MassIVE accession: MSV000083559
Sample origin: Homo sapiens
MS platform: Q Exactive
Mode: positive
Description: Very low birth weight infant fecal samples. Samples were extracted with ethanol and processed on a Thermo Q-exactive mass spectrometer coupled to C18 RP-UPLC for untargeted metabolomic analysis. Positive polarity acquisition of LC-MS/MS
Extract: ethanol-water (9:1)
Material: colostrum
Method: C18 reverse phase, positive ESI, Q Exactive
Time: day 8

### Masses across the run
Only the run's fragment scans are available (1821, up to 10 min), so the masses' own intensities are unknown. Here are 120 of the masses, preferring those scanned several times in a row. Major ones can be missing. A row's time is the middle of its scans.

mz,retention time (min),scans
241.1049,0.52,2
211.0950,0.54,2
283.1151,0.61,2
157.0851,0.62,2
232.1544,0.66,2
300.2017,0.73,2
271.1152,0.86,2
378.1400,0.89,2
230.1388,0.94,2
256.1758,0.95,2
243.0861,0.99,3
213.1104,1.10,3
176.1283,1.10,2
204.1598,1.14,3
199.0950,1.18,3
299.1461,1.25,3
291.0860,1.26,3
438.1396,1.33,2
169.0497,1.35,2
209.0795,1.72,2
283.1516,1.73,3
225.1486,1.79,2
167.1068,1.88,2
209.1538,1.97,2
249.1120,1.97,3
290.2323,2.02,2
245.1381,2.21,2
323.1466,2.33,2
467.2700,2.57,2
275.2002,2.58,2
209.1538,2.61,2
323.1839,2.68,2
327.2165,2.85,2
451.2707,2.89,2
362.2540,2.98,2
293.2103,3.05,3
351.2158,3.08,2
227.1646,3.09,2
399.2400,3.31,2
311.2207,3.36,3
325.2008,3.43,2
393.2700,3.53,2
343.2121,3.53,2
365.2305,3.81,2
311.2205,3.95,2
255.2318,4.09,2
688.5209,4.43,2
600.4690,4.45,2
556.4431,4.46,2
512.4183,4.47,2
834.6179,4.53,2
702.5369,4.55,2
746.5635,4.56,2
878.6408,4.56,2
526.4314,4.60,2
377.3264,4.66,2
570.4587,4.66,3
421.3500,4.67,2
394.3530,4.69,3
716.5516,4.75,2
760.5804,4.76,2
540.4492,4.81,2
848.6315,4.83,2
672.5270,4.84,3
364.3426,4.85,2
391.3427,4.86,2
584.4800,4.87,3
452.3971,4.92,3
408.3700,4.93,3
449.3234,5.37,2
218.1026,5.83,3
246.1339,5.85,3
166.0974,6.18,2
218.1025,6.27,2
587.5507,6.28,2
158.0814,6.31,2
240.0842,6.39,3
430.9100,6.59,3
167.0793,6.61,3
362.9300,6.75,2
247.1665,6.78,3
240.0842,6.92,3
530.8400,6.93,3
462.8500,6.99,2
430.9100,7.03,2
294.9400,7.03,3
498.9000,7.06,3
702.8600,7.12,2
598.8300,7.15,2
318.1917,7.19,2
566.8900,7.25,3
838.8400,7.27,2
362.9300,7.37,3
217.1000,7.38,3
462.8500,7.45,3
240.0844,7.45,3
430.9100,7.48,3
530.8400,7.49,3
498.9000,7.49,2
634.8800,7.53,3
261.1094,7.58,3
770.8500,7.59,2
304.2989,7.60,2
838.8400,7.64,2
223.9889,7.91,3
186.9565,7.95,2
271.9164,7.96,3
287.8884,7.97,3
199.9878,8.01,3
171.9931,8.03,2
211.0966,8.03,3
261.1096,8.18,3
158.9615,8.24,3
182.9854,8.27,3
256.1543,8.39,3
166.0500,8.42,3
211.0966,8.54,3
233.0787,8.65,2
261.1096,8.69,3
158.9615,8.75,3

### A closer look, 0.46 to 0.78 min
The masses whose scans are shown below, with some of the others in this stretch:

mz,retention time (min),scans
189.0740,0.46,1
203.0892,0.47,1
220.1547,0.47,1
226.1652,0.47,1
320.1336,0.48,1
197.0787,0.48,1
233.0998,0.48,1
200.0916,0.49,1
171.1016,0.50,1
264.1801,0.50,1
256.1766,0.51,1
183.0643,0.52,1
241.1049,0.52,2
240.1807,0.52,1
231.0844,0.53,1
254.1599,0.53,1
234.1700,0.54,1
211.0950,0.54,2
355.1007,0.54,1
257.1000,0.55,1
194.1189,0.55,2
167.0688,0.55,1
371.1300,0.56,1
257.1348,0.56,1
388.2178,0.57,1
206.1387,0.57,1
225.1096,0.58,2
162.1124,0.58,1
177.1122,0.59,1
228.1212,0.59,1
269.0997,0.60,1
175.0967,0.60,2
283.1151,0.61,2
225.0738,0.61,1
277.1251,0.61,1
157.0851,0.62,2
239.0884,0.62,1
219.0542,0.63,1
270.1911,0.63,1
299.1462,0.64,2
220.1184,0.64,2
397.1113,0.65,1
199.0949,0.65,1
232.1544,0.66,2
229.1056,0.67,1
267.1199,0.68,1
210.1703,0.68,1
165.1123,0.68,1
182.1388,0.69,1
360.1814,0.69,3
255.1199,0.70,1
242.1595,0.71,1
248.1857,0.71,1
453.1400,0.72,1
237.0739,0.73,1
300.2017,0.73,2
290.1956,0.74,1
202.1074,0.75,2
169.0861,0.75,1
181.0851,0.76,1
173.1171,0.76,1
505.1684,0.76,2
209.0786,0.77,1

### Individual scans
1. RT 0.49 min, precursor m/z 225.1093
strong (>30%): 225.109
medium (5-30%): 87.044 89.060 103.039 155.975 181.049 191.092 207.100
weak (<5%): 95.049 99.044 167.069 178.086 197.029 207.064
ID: Fragments with one fitting formula: 103.039 C4H7O3+, 89.060 C4H9O2+, 87.044 C4H7O2+. Commonly read as 89.060 (polyethylene glycol unit), though other structures fit. Formula: undetermined. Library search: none.

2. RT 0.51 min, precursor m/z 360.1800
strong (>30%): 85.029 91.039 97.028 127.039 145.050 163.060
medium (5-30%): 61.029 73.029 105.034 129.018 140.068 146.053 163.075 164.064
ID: [M+NH4]+ of C20H22O5; a weak lead is Di(propylene glycol) dibenzoate, CC(COCC(C)OC(=O)c1ccccc1)OC(=O)c1ccccc1 or something close to it. A better scan would help confirm this. (p = 0.55).
Ranked candidates for C20H22O5 [M+NH4]+:
- Di(propylene glycol) dibenzoate, CC(COCC(C)OC(=O)c1ccccc1)OC(=O)c1ccccc1 26%
- 2-(2-benzoyloxypropoxy)propyl benzoate, CC(COC(=O)c1ccccc1)OCC(C)OC(=O)c1ccccc1 13%
- 2-(1-benzoyloxypropan-2-yloxy)propyl benzoate, CC(COC(=O)c1ccccc1)OC(C)COC(=O)c1ccccc1 7%
- 3-(3-benzoyloxypropoxy)propyl benzoate, O=C(OCCCOCCCOC(=O)c1ccccc1)c1ccccc1 4%
- something else 50%
Annotated peaks:
- m/z 163.075 C10H11O2+
- m/z 163.060 C6H11O5+
- m/z 145.050 C6H9O4+
- m/z 129.018 C5H5O4+
- m/z 127.039 C6H7O3+
- m/z 105.034 C7H5O+
- m/z 97.028 C5H5O2+
- m/z 91.039 C3H7O3+
- m/z 85.029 C4H5O2+
- m/z 73.029 C3H5O2+
- m/z 61.029 C2H5O2+

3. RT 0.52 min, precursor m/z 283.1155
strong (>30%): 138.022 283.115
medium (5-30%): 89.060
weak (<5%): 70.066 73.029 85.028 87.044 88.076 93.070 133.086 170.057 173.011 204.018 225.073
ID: Best ion formula, uncertain: C12H20NaO6+. A better scan would help confirm this.

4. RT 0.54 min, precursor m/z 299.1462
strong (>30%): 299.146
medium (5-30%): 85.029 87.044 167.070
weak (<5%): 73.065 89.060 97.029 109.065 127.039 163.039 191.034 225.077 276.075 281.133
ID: Fragments with one fitting formula: 109.065 C7H9O+, 97.029 C5H5O2+, 89.060 C4H9O2+, 87.044 C4H7O2+, 85.029 C4H5O2+, 73.065 C4H9O+. Commonly read as 89.060 (polyethylene glycol unit), though other structures fit. Formula: undetermined. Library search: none.

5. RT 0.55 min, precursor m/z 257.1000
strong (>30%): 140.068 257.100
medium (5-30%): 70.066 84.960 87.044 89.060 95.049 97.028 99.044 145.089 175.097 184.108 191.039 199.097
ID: Fragments with one fitting formula: 99.044 C5H7O2+, 97.028 C5H5O2+, 95.049 C6H7O+, 89.060 C4H9O2+, 87.044 C4H7O2+, 70.066 C4H8N+. Commonly read as 70.066 (proline immonium), though other structures fit. Formula: undetermined. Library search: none.

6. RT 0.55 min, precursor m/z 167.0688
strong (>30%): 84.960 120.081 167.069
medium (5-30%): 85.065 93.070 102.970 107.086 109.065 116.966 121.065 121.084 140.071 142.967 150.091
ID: Fragments with one fitting formula: 121.065 C8H9O+, 109.065 C7H9O+, 107.086 C8H11+, 93.070 C7H9+, 85.065 C5H9O+. Formula: undetermined. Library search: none.

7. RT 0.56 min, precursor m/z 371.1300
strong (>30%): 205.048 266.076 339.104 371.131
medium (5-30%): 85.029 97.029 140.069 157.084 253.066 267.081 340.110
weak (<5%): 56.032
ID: Losses from the precursor: CH4O to 339.104. Fragments with one fitting formula: 97.029 C5H5O2+, 85.029 C4H5O2+. Formula: undetermined. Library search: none.

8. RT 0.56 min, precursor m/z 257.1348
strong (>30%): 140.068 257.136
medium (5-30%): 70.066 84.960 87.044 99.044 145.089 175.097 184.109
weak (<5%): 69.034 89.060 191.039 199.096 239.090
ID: Fragments with one fitting formula: 89.060 C4H9O2+, 87.044 C4H7O2+. Formula: undetermined. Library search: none.

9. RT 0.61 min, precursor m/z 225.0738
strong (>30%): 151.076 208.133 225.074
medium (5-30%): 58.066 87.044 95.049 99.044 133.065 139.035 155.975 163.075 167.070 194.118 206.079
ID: Best ion formula, uncertain: C9H14NaO5+. A better scan would help confirm this.

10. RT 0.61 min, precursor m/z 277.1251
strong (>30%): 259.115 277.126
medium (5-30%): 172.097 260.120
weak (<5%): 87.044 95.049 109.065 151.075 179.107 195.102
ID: Best ion formula, uncertain: C10H22NaO7+. A better scan would help confirm this. (p = 0.73).
Annotated peaks:
- m/z 277.126 C10H22NaO7+ precursor
- m/z 259.115 C10H20NaO6+
- m/z 109.065 C7H9O+

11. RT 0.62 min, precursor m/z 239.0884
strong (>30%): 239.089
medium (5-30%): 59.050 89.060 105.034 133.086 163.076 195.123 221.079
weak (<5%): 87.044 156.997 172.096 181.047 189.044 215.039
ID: Best ion formula, uncertain: C10H16NaO5+. A better scan would help confirm this. (p = 0.74).
Annotated peaks:
- m/z 239.089 C10H16NaO5+ precursor
- m/z 221.079 C10H14NaO4+
- m/z 181.047 C7H10NaO4+
- m/z 163.076 C10H11O2+
- m/z 133.086 C6H13O3+
- m/z 105.034 C7H5O+
- m/z 89.060 C4H9O2+
- m/z 87.044 C4H7O2+
- m/z 59.050 C3H7O+

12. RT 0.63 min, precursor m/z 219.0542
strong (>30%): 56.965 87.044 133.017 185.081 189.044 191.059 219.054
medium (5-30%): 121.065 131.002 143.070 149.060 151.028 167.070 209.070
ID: Reads as calcium adduct ion (CaC7H15O5+). A better scan would help confirm this. (p = 0.95)

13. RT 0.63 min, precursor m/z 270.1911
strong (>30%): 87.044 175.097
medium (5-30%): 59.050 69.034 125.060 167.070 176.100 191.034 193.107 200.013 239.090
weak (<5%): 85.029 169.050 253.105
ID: Best ion formula, uncertain: C11H28NO6+. (p = 0.65).
Annotated peaks:
- m/z 193.107 C8H17O5+
- m/z 175.097 C8H15O4+
- m/z 125.060 C7H9O2+
- m/z 87.044 C4H7O2+
- m/z 69.034 C4H5O+
- m/z 59.050 C3H7O+

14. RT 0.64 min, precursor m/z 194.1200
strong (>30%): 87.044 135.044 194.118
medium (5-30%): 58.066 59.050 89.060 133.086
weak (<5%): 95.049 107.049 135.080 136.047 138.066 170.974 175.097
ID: Likely formula C11H15NO2 ([M+H]+, ion C11H16NO2+). (p = 0.84).
Annotated peaks:
- m/z 194.118 C11H16NO2+ precursor
- m/z 135.080 C9H11O+
- m/z 135.044 C8H7O2+
- m/z 107.049 C7H7O+
- m/z 95.049 C6H7O+
- m/z 87.044 C4H7O2+
- m/z 59.050 C3H7O+
- m/z 58.066 C3H8N+

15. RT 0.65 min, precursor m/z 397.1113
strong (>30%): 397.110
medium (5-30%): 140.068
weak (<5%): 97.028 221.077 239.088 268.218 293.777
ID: Best ion formula, uncertain: C16H22NaO10+. A better scan would help confirm this.

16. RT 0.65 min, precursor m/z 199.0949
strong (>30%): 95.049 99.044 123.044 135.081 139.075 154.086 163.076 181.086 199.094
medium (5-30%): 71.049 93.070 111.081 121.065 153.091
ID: Fragments with one fitting formula: 154.086 C8H12NO2+, 135.081 C9H11O+, 123.044 C7H7O2+, 121.065 C8H9O+, 111.081 C7H11O+, 99.044 C5H7O2+, 95.049 C6H7O+, 93.070 C7H9+, 71.049 C4H7O+. Formula: undetermined. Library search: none.

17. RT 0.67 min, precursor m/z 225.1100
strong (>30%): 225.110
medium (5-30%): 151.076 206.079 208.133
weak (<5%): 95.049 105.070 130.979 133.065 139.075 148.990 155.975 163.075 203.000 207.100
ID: Best ion formula, uncertain: C10H18NaO4+. A better scan would help confirm this.

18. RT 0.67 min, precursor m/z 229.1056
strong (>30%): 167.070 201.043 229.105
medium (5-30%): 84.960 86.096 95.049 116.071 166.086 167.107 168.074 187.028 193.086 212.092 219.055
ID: Losses from the precursor: 2 H2O to 193.086. Fragments with one fitting formula: 95.049 C6H7O+, 86.096 C5H12N+. Formula: undetermined. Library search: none.

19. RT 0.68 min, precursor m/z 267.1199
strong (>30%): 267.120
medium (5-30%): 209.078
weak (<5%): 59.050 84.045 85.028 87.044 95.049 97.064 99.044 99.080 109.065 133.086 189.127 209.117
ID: Likely formula C12H20O5 ([M+Na]+, ion C12H20NaO5+). A better scan would help confirm this. (p = 0.71).
Annotated peaks:
- m/z 267.120 C12H20NaO5+ precursor
- m/z 209.117 C12H17O3+
- m/z 209.078 C9H14NaO4+
- m/z 133.086 C6H13O3+
- m/z 109.065 C7H9O+
- m/z 99.080 C6H11O+
- m/z 99.044 C5H7O2+
- m/z 97.064 C6H9O+
- m/z 95.049 C6H7O+
- m/z 87.044 C4H7O2+
- m/z 85.028 C4H5O2+
- m/z 59.050 C3H7O+

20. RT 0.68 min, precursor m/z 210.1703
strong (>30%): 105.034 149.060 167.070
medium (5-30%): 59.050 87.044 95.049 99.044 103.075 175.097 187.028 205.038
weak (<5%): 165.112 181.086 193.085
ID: Best ion formula, uncertain: C9H24NO4+. This spectrum alone may not be enough to confirm it. Some main peaks are unassigned, so the spectrum may be mixed.

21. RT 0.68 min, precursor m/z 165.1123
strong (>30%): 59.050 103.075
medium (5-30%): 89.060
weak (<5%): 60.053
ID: Likely Triethylene glycol monomethyl ether, COCCOCCOCCO (C7H16O4, [M+H]+). (p = 0.75). Likely class: Organooxygen compounds.
Ranked candidates for C7H16O4 [M+H]+:
- Triethylene glycol monomethyl ether, COCCOCCOCCO 75%
- something else 25%
Annotated peaks:
- m/z 103.075 C5H11O2+ (*CCOCCOC)
- m/z 89.060 C4H9O2+
- m/z 59.050 C3H7O+

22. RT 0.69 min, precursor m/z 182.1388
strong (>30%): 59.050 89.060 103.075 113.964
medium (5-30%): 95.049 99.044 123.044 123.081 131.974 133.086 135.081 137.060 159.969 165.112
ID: Elutes with scan 21, and together they fit one molecule, C7H16O4, as [M+H]+ there and [M+NH4]+ here. Tentatively Triethylene glycol monomethyl ether, COCCOCCOCCO (C7H16O4, [M+NH4]+). (p = 0.65).
Ranked candidates for C7H16O4 [M+NH4]+:
- Triethylene glycol monomethyl ether, COCCOCCOCCO 65%
- something else 35%
Annotated peaks:
- m/z 165.112 C7H17O4+
- m/z 133.086 C6H13O3+
- m/z 103.075 C5H11O2+
- m/z 99.044 C5H7O2+
- m/z 95.049 C6H7O+
- m/z 89.060 C4H9O2+
- m/z 59.050 C3H7O+

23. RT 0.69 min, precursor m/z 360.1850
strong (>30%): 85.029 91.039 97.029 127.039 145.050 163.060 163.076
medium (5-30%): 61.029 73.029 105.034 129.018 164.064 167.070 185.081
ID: Fragments with one fitting formula: 127.039 C6H7O3+, 97.029 C5H5O2+, 91.039 C3H7O3+, 85.029 C4H5O2+, 73.029 C3H5O2+, 61.029 C2H5O2+. Tentative formulas, best first: C17H30NO5S+, score 0.12. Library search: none.

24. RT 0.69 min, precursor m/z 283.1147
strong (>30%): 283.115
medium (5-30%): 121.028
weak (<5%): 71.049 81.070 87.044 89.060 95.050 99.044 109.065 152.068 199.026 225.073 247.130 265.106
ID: Best ion formula, uncertain: C12H20NaO6+. A better scan would help confirm this. (p = 0.74).
Annotated peaks:
- m/z 283.115 C12H20NaO6+ precursor
- m/z 265.106 C12H18NaO5+
- m/z 225.073 C9H14NaO5+
- m/z 121.028 C7H5O2+
- m/z 109.065 C7H9O+
- m/z 99.044 C5H7O2+
- m/z 95.050 C6H7O+
- m/z 89.060 C4H9O2+
- m/z 87.044 C4H7O2+
- m/z 81.070 C6H9+
- m/z 71.049 C4H7O+

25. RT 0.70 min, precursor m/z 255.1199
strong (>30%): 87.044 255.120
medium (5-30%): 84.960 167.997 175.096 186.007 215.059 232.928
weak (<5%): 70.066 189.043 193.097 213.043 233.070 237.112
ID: Likely formula C11H20O5 ([M+Na]+, ion C11H20NaO5+). A better scan would help confirm this. (p = 0.77).
Annotated peaks:
- m/z 255.120 C11H20NaO5+ precursor
- m/z 175.096 C8H15O4+
- m/z 87.044 C4H7O2+

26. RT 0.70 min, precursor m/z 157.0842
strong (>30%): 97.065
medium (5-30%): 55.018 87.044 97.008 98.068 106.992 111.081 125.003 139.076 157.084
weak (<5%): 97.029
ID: Best ion formula, uncertain: C6H14NaO3+. A better scan would help confirm this. (p = 0.77).
Annotated peaks:
- m/z 157.084 C6H14NaO3+ precursor
- m/z 97.065 C6H9O+
- m/z 87.044 C4H7O2+
- m/z 55.018 C3H3O+

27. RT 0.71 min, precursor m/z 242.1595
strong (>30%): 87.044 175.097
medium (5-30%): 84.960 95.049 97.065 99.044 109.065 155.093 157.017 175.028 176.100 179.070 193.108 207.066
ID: Likely formula C9H20O6 ([M+NH4]+, ion C9H24NO6+). (p = 0.77).
Annotated peaks:
- m/z 193.108 C8H17O5+
- m/z 175.097 C8H15O4+
- m/z 109.065 C7H9O+
- m/z 99.044 C5H7O2+
- m/z 97.065 C6H9O+
- m/z 95.049 C6H7O+
- m/z 87.044 C4H7O2+

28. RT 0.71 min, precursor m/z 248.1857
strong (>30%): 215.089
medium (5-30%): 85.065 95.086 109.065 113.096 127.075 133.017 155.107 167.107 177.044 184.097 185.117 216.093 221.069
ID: Best ion formula, uncertain: C12H26NO4+.

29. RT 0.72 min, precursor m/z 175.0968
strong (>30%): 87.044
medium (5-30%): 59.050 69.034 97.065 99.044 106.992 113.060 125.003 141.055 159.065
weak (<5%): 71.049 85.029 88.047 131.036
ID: Composition C8H15O4+; not identified further. (p = 0.95).
Annotated peaks:
- m/z 159.065 C7H11O4+
- m/z 141.055 C7H9O3+
- m/z 113.060 C6H9O2+
- m/z 99.044 C5H7O2+
- m/z 97.065 C6H9O+
- m/z 87.044 C4H7O2+
- m/z 85.029 C4H5O2+
- m/z 71.049 C4H7O+
- m/z 69.034 C4H5O+
- m/z 59.050 C3H7O+

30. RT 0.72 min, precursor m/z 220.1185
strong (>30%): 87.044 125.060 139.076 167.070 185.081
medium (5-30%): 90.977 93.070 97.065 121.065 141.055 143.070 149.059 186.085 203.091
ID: Composition C9H18NO5+; not identified further. (p = 1.00).
Annotated peaks:
- m/z 203.091 C9H15O5+
- m/z 185.081 C9H13O4+
- m/z 167.070 C9H11O3+
- m/z 149.059 C9H9O2+
- m/z 143.070 C7H11O3+
- m/z 141.055 C7H9O3+
- m/z 139.076 C8H11O2+
- m/z 125.060 C7H9O2+
- m/z 121.065 C8H9O+
- m/z 97.065 C6H9O+
- m/z 93.070 C7H9+
- m/z 87.044 C4H7O2+

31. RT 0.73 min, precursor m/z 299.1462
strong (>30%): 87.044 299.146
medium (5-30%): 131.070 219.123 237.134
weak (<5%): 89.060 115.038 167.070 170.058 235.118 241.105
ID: Best ion formula, uncertain: C13H24NaO6+. A better scan would help confirm this. (p = 0.81).
Annotated peaks:
- m/z 299.146 C13H24NaO6+ precursor
- m/z 241.105 C10H18NaO5+
- m/z 237.134 C10H21O6+
- m/z 235.118 C10H19O6+
- m/z 219.123 C10H19O5+
- m/z 131.070 C6H11O3+
- m/z 89.060 C4H9O2+
- m/z 87.044 C4H7O2+

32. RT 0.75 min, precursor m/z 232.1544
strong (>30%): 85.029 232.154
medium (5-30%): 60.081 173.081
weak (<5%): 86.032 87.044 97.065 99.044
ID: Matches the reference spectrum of CAR 4:0: C11H21NO4, ion [M+H]+.
Annotated peaks:
- m/z 232.154 C11H22NO4+ precursor
- m/z 173.081 C8H13O4+
- m/z 85.029 C4H5O2+
- m/z 60.081 C3H10N+

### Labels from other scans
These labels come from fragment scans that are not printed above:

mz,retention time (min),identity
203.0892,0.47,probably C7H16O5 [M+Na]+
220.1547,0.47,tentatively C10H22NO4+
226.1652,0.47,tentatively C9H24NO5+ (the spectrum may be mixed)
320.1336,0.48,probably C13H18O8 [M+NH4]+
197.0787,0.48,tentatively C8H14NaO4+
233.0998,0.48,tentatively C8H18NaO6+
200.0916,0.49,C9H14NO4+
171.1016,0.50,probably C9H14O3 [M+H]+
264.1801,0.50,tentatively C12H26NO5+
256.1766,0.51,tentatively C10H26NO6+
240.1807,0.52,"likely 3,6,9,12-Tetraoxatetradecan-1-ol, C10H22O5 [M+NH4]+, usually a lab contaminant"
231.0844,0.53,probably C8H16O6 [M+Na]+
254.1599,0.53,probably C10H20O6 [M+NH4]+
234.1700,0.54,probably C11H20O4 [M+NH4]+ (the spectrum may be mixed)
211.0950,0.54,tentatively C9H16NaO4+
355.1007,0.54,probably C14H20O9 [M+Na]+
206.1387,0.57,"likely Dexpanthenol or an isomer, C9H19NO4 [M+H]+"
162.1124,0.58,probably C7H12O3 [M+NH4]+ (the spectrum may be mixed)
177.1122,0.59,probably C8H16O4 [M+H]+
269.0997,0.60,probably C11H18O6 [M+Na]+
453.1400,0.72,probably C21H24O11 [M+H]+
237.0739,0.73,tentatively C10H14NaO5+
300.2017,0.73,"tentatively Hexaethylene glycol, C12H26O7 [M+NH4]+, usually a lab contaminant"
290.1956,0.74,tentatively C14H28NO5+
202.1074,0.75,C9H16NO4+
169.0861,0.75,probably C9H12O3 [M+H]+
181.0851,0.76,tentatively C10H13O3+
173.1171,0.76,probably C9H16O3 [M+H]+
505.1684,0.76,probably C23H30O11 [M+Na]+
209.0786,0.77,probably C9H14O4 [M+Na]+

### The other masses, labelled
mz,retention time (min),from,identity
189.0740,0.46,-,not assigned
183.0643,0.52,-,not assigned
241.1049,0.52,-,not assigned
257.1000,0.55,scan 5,not assigned
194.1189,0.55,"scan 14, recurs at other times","probably C11H15NO2 [M+H]+ (perhaps background, or a peak's tail)"
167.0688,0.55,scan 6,not assigned
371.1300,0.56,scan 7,not assigned
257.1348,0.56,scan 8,not assigned
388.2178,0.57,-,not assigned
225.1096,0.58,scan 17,tentatively C10H18NaO4+
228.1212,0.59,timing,probably [M+Na]+ of the molecule that gives 206.1387 (likely Dexpanthenol or an isomer)
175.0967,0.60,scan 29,C8H15O4+
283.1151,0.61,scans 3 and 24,tentatively C12H20NaO6+
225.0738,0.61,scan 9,tentatively C9H14NaO5+
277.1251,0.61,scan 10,tentatively C10H22NaO7+
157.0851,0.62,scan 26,tentatively C6H14NaO3+
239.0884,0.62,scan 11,tentatively C10H16NaO5+
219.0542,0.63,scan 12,probably a calcium adduct ion
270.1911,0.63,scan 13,tentatively C11H28NO6+
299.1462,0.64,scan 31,tentatively C13H24NaO6+
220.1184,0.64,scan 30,C9H18NO5+
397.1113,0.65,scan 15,tentatively C16H22NaO10+
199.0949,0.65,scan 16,not assigned
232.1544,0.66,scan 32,"putatively CAR 4:0, C11H21NO4 [M+H]+"
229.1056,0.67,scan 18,not assigned
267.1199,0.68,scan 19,probably C12H20O5 [M+Na]+
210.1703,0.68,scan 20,tentatively C9H24NO4+ (the spectrum may be mixed)
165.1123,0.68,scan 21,"likely Triethylene glycol monomethyl ether, C7H16O4 [M+H]+, usually a lab contaminant"
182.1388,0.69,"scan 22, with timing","probably [M+NH4]+ of the molecule that gives 165.1123 (likely Triethylene glycol monomethyl ether), usually a lab contaminant"
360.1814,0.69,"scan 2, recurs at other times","tentatively Di(propylene glycol) dibenzoate or an isomer, C20H22O5 [M+NH4]+, usually a lab contaminant (perhaps background, or a peak's tail)"
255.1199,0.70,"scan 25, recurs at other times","probably C11H20O5 [M+Na]+ (perhaps background, or a peak's tail)"
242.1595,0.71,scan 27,probably C9H20O6 [M+NH4]+
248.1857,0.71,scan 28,tentatively C12H26NO4+

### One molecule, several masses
- At 0.57 min, 2 masses probably come from one molecule, likely Dexpanthenol or an isomer (C9H19NO4): 206.1387 [M+H]+ and 228.1212 [M+Na]+.
- At 0.68 min, 2 masses probably come from one molecule, likely Triethylene glycol monomethyl ether (C7H16O4), usually a lab contaminant: 165.1123 [M+H]+ and 182.1388 [M+NH4]+.